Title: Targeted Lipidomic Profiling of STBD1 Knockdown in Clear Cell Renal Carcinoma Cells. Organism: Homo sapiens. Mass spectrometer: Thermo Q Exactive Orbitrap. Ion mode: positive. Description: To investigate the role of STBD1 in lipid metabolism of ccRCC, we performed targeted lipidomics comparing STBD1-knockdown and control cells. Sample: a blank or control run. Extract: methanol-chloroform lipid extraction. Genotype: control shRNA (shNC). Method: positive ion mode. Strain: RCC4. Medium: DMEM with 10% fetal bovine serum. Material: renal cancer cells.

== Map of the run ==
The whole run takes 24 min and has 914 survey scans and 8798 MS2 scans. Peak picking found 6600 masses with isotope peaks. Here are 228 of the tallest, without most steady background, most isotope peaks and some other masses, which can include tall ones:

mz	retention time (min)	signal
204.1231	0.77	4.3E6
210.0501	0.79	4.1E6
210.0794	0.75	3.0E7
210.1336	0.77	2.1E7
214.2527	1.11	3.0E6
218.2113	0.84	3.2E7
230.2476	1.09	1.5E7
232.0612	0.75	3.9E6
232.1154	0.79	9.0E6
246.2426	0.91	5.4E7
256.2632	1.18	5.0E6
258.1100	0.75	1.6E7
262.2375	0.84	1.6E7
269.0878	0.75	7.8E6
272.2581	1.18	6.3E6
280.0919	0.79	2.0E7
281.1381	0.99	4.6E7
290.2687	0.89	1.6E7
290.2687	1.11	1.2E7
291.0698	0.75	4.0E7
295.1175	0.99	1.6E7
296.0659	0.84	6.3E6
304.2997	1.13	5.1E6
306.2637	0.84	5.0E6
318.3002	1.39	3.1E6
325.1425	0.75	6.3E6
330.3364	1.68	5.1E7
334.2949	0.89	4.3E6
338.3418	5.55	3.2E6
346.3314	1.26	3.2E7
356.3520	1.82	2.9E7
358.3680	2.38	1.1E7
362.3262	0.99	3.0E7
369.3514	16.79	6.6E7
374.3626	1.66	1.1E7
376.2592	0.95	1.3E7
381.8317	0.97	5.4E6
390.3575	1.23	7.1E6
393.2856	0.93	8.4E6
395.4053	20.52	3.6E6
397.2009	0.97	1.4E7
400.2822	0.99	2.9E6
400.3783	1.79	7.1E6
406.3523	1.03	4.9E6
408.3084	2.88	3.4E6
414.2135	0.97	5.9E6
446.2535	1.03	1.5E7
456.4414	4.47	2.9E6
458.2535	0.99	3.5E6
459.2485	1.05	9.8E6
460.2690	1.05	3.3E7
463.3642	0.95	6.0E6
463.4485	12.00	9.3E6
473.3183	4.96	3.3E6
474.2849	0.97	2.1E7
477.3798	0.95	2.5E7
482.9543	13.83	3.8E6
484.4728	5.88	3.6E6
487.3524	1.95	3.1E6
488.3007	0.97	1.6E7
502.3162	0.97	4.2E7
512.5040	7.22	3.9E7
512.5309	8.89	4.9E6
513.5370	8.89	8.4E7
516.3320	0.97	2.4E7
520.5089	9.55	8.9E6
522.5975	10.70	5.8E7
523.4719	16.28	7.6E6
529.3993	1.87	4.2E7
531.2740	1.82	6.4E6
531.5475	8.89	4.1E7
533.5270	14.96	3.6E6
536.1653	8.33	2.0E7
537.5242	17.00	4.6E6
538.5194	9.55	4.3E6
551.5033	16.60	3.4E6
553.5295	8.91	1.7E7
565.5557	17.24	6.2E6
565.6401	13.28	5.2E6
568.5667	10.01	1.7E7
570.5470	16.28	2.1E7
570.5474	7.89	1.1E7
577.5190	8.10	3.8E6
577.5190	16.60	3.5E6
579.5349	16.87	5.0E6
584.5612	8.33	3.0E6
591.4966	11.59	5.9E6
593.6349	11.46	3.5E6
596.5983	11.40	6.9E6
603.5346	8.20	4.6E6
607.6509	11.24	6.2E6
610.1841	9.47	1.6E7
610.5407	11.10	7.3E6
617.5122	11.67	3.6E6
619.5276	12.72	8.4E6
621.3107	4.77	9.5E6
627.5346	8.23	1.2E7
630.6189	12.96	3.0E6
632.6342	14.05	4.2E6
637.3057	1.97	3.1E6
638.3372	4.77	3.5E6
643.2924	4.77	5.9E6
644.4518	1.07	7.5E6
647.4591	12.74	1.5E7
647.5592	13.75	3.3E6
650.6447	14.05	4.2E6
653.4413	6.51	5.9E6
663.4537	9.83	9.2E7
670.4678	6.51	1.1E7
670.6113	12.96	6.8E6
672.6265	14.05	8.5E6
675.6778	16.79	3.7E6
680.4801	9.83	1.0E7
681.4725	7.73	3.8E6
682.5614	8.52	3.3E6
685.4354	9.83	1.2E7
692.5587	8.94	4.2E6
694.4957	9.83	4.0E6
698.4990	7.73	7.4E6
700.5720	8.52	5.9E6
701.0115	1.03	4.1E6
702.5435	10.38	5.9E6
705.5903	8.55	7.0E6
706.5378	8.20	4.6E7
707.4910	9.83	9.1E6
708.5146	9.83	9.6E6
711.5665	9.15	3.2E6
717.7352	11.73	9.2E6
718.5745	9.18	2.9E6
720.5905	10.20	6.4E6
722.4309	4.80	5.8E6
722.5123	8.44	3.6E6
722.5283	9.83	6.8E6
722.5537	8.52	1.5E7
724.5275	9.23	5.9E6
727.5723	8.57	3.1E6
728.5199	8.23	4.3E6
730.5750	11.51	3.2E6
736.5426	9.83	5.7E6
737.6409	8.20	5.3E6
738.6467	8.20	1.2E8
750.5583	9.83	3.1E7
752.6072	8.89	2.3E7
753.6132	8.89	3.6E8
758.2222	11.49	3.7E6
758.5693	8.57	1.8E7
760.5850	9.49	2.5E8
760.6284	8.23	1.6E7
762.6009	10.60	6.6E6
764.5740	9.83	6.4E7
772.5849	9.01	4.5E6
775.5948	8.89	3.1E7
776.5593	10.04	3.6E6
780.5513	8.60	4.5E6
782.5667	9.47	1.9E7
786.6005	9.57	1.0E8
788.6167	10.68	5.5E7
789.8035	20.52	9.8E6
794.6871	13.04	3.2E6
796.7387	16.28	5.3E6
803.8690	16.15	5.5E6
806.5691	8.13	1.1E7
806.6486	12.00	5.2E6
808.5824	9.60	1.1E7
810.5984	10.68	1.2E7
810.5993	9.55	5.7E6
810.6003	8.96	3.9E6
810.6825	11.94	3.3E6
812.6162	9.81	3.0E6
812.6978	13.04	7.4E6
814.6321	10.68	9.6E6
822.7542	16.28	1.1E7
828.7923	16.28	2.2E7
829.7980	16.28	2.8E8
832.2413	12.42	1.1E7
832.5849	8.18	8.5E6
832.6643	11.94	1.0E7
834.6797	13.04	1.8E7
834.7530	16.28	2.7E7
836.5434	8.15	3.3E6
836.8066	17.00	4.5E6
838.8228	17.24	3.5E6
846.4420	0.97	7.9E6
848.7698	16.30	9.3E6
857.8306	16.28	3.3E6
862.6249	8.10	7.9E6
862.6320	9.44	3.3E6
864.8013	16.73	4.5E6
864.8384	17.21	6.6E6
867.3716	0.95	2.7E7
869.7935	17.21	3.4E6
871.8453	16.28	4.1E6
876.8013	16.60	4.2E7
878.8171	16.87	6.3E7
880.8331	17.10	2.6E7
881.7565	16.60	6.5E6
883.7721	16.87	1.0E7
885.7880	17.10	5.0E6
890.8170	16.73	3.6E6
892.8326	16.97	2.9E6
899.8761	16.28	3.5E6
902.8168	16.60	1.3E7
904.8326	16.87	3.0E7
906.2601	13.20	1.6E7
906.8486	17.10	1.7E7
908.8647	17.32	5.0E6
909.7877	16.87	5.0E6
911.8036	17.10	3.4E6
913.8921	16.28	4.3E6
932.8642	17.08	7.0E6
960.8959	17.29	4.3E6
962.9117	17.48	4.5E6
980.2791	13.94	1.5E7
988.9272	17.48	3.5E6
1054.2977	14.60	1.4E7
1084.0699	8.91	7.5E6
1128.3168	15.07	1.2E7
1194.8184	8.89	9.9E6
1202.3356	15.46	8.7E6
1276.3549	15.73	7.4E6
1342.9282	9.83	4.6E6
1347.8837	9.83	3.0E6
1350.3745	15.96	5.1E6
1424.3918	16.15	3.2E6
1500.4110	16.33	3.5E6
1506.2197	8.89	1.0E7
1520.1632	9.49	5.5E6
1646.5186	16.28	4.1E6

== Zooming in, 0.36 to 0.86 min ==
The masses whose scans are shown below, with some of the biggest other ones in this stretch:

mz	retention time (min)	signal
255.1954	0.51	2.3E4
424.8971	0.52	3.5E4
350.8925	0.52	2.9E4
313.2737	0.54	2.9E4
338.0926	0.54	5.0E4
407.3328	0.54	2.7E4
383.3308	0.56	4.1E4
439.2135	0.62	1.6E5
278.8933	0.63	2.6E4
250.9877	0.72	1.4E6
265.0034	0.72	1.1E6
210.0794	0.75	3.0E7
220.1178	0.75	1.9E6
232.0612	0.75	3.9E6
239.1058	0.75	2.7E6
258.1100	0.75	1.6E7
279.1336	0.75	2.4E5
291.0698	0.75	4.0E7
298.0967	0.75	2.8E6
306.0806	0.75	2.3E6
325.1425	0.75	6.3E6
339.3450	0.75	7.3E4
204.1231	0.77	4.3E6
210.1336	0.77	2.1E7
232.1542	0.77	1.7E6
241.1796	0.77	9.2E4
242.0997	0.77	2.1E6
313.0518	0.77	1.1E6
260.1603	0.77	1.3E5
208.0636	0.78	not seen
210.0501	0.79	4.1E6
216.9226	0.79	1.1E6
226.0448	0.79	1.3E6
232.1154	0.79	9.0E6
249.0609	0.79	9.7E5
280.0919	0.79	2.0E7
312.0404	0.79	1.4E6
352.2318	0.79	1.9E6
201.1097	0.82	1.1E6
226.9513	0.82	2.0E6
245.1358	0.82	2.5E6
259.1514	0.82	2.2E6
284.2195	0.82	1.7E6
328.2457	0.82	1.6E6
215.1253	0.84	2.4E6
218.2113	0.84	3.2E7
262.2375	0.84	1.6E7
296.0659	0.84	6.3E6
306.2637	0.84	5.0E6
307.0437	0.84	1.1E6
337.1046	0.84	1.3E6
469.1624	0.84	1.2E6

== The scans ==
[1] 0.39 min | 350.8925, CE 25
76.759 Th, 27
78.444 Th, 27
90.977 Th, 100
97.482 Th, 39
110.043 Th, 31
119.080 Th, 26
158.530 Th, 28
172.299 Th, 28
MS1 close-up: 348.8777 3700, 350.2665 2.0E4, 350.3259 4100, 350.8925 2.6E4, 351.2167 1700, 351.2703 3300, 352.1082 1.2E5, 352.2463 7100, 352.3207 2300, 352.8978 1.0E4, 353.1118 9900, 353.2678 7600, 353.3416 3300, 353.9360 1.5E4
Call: Reads as inorganic or metal-containing ion. A better scan would help confirm this. Estimated probability 0.78.

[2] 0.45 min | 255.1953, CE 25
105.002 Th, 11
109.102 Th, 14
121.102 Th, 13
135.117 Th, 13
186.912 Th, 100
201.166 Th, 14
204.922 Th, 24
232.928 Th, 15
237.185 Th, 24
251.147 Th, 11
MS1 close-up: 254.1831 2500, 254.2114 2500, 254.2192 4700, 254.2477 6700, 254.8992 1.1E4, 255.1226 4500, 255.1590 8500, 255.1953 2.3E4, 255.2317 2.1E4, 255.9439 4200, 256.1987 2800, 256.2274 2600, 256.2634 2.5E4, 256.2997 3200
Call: Best ion formula, uncertain: C15H27O3+. A better scan would help confirm this. Much of the strong signal is not assigned to this ion. The spectrum may be mixed.

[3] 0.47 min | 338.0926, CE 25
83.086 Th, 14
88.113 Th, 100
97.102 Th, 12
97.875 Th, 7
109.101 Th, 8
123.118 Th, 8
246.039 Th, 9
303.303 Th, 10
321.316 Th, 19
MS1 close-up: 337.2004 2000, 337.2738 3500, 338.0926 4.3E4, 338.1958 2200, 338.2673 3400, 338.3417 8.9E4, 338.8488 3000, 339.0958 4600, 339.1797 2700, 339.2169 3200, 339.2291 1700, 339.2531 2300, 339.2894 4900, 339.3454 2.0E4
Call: Small ions: 123.118 C9H15+, 109.101 C8H13+, 97.102 C7H13+, 88.113 C5H14N+, 83.086 C6H11+. No formula scored well. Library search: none. The spectrum may be mixed.

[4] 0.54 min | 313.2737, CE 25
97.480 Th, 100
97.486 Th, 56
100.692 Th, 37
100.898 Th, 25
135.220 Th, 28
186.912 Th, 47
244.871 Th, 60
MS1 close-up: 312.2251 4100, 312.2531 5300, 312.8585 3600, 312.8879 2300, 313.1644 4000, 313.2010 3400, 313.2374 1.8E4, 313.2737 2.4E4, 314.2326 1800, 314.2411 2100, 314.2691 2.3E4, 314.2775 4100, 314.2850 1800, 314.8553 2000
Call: Ion formula C19H37O3+; adduct and structure open. A better scan would help confirm this. Much of the strong signal is not assigned to this ion. The spectrum may be mixed.

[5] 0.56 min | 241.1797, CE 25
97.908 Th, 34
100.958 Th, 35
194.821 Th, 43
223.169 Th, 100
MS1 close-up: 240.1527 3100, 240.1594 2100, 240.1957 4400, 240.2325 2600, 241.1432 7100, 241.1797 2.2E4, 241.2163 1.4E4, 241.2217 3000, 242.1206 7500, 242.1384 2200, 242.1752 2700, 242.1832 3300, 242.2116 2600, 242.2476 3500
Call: Best ion formula, uncertain: C14H25O3+. The spectrum may be mixed.

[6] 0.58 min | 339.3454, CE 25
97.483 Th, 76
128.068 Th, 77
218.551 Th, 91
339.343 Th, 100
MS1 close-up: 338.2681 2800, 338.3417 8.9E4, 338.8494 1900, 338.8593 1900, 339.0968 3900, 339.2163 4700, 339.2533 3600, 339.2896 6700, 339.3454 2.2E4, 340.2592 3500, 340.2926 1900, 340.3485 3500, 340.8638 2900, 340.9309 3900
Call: Ion formula C22H44NO+; adduct and structure open. The selected precursor is its M+1 isotope peak. The spectrum may be mixed.

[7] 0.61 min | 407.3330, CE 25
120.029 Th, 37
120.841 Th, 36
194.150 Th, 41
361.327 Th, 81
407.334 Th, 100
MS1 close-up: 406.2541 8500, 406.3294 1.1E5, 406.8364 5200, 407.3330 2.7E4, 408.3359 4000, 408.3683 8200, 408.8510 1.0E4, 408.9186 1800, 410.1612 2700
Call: Best ion formula, uncertain: C23H45NNaO3+. The selected precursor is its M+1 isotope peak.

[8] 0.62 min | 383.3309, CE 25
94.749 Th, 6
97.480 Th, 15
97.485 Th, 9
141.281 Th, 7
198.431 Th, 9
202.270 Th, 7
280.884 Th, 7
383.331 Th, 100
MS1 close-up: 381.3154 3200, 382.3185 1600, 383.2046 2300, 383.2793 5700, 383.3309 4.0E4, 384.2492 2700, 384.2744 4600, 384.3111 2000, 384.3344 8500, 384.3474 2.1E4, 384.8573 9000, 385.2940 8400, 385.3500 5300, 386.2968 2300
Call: Best ion formula, uncertain: C27H43O+. A better scan would help confirm this.

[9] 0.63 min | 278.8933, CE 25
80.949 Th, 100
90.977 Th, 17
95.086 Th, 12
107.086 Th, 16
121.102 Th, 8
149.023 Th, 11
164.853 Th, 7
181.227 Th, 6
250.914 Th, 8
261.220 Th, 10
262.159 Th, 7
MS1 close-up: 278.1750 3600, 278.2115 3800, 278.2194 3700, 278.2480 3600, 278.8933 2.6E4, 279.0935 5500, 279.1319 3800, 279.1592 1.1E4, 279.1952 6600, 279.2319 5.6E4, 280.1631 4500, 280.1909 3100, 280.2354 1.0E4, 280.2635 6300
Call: Reads as inorganic or metal-containing ion. A better scan would help confirm this. Estimated probability 0.78. The spectrum may be mixed.

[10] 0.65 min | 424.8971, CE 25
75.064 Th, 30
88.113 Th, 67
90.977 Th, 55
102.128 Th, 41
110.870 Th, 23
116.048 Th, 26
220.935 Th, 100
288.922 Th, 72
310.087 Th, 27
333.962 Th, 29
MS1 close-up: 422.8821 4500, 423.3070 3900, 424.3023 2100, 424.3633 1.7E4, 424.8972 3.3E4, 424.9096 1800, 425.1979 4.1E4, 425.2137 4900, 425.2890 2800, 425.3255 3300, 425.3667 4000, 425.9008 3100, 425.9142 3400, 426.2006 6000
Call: Reads as inorganic or metal-containing ion. Estimated probability 0.80. The spectrum may be mixed.

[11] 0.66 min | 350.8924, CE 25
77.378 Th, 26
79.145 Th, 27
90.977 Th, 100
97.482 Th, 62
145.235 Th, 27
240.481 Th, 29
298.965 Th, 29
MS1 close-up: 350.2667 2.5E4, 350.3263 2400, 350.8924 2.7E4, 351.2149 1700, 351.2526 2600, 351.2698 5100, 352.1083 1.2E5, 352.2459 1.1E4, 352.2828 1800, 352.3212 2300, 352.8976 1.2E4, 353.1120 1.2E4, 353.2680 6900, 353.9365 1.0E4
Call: Reads as inorganic or metal-containing ion. A better scan would help confirm this. Estimated probability 0.78.

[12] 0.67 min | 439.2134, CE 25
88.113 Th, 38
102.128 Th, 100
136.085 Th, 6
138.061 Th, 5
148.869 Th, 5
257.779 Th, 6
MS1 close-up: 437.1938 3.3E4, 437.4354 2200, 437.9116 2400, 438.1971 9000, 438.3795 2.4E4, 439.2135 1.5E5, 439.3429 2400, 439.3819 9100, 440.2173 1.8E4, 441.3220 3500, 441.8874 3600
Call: Small ions: 102.128 C6H16N+, 88.113 C5H14N+. No formula scored well. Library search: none.

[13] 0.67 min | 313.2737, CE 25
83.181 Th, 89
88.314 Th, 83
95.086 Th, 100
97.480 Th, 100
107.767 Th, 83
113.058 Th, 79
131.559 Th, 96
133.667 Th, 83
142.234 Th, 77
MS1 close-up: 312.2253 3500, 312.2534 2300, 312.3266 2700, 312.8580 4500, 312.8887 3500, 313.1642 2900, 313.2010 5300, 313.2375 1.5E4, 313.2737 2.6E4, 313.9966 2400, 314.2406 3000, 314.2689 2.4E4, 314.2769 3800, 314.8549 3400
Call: Best ion formula, uncertain: C19H37O3+. A better scan would help confirm this. Much of the strong signal is not assigned to this ion. The spectrum may be mixed.

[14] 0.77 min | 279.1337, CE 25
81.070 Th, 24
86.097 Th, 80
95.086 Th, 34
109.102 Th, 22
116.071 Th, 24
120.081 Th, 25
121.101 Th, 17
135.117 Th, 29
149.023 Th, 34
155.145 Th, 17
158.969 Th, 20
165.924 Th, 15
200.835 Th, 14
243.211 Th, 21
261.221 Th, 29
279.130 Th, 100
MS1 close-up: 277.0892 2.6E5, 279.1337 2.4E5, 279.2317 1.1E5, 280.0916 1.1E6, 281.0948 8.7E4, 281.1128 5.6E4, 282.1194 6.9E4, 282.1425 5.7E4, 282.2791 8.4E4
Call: Small ions: 120.081 C8H10N+, 116.071 C5H10NO2+, 109.102 C8H13+, 95.086 C7H11+, 86.097 C5H12N+, 81.070 C6H9+. Commonly read as 120.081 (phenylalanine immonium), 86.097 (leucine or isoleucine immonium), though other structures fit. No formula scored well. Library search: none.

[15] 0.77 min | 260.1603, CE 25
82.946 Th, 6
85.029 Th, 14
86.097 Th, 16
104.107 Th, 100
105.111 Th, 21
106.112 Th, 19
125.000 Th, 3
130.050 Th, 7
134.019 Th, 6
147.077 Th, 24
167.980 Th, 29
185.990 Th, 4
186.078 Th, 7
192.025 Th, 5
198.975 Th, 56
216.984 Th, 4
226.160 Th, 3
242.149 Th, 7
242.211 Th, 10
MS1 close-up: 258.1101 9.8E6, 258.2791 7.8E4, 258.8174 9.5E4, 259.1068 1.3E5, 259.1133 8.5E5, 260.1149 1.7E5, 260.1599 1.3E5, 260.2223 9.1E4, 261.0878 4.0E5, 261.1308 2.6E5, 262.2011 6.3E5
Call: Best ion formula, uncertain: C11H22N3O4+. Another ion of the same compound would help confirm this. Estimated probability 0.68. The spectrum may be mixed.
Peak formulas, by exact mass:
  147.077: C5H11N2O3+
  130.050: C5H8NO3+
  104.107: C5H14NO+
  86.097: C5H12N+
  85.029: C4H5O2+

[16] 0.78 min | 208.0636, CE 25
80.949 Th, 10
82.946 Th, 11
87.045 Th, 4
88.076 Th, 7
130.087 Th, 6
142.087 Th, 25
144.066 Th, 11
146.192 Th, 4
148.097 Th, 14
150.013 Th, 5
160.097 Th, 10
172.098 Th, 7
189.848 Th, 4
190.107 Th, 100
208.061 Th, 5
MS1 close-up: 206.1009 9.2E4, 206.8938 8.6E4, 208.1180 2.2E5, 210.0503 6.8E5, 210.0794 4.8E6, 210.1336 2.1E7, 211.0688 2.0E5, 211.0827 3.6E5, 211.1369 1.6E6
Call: Small ions: 160.097 C7H14NO3+, 144.066 C6H10NO3+, 142.087 C7H12NO2+, 130.087 C6H12NO2+, 88.076 C4H10NO+. No formula scored well. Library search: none.

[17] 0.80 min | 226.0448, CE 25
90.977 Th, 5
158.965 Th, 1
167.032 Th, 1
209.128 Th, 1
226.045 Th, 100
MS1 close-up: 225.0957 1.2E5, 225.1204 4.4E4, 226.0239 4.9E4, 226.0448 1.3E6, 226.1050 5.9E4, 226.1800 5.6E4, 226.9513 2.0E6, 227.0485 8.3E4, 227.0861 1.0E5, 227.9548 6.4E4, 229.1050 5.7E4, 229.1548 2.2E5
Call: Reads as inorganic or metal-containing ion. A better scan would help confirm this. Estimated probability 0.78.

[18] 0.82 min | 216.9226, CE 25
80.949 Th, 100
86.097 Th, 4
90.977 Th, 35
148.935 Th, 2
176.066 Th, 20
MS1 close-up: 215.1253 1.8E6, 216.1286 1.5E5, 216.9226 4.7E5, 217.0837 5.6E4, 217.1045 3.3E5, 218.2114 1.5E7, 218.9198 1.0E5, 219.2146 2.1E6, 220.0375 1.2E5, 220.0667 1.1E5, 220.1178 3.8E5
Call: Probably not a sample metabolite as such: salt cluster ion, C2H2O4ClNa4+. Estimated probability 0.97.

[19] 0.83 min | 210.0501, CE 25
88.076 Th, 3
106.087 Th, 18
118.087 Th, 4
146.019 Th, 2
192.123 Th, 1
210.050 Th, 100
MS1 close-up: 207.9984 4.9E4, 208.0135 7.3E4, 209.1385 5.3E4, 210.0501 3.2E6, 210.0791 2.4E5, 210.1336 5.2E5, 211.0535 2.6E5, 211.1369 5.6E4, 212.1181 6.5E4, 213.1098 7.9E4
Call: No formula scored well. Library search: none.

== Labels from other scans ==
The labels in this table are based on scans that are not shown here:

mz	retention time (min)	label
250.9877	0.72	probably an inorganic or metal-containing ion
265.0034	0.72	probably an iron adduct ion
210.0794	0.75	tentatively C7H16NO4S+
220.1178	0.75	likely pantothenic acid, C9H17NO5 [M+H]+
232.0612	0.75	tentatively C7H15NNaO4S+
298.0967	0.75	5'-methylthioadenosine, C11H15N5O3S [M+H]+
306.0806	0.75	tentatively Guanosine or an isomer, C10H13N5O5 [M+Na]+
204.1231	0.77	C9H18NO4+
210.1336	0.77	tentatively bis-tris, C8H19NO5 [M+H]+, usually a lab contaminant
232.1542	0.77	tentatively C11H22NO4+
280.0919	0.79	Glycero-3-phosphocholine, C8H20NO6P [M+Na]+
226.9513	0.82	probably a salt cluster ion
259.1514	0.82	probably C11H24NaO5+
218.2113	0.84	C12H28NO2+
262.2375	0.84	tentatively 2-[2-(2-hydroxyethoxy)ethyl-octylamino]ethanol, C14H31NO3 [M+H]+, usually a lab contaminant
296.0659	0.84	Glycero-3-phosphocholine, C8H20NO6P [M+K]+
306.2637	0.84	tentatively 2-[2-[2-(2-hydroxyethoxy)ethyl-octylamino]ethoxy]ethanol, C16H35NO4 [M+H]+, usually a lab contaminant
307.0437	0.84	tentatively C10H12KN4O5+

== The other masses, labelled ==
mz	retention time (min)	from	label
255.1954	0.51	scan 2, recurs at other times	tentatively C15H27O3+ (the spectrum may be mixed) (perhaps background, or a peak's tail)
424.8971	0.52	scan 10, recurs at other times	probably an inorganic or metal-containing ion (perhaps background, or a peak's tail)
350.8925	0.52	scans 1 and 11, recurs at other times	probably an inorganic or metal-containing ion (perhaps background, or a peak's tail)
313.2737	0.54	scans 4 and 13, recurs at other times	probably C19H37O3+ (the spectrum may be mixed) (perhaps background, or a peak's tail)
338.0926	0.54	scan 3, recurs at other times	unlabelled (perhaps background, or a peak's tail)
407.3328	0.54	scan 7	perhaps an isotope peak of C23H45NNaO3+
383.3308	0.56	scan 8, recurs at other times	tentatively C27H43O+ (perhaps background, or a peak's tail)
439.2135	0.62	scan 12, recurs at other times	unlabelled (perhaps background, or a peak's tail)
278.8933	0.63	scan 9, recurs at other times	probably an inorganic or metal-containing ion (perhaps background, or a peak's tail)
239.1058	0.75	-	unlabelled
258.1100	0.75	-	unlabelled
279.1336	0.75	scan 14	unlabelled
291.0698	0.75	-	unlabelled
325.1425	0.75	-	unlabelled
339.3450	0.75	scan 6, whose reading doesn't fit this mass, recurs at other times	unlabelled (perhaps background, or a peak's tail)
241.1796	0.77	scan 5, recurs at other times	tentatively C14H25O3+ (the spectrum may be mixed) (perhaps background, or a peak's tail)
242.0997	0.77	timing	probably [M+Na]+ of the molecule that gives 220.1178 (likely pantothenic acid)
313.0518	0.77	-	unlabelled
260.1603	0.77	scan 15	tentatively C11H22N3O4+ (the spectrum may be mixed)
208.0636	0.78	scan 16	unlabelled
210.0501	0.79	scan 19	unlabelled
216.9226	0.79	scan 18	probably a salt cluster ion
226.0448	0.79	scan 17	probably an inorganic or metal-containing ion
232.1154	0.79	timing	probably [M+Na]+ of the molecule that gives 210.1336 (tentatively bis-tris), usually a lab contaminant
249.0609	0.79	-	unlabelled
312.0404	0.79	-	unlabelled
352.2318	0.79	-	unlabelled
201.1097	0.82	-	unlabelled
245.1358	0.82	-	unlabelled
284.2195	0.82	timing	probably [M+Na]+ of the molecule that gives 262.2375 (C14H31NO3), usually a lab contaminant
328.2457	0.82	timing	probably [M+Na]+ of the molecule that gives 306.2637 (C16H35NO4), usually a lab contaminant
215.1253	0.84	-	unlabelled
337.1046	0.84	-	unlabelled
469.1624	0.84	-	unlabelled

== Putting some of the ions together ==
- At 0.75 min, 2 masses probably come from one molecule, likely pantothenic acid (C9H17NO5): 220.1178 [M+H]+ and 242.0997 [M+Na]+.
- At 0.77 min, 2 masses probably come from one molecule, tentatively bis-tris (C8H19NO5), usually a lab contaminant: 210.1336 [M+H]+ and 232.1154 [M+Na]+.
- At 0.84 min, 2 masses probably come from one molecule, tentatively 2-[2-(2-hydroxyethoxy)ethyl-octylamino]ethanol (C14H31NO3), usually a lab contaminant: 262.2375 [M+H]+ and 284.2195 [M+Na]+.
- At 0.84 min, 2 masses probably come from one molecule, tentatively 2-[2-[2-(2-hydroxyethoxy)ethyl-octylamino]ethoxy]ethanol (C16H35NO4), usually a lab contaminant: 306.2637 [M+H]+ and 328.2457 [M+Na]+.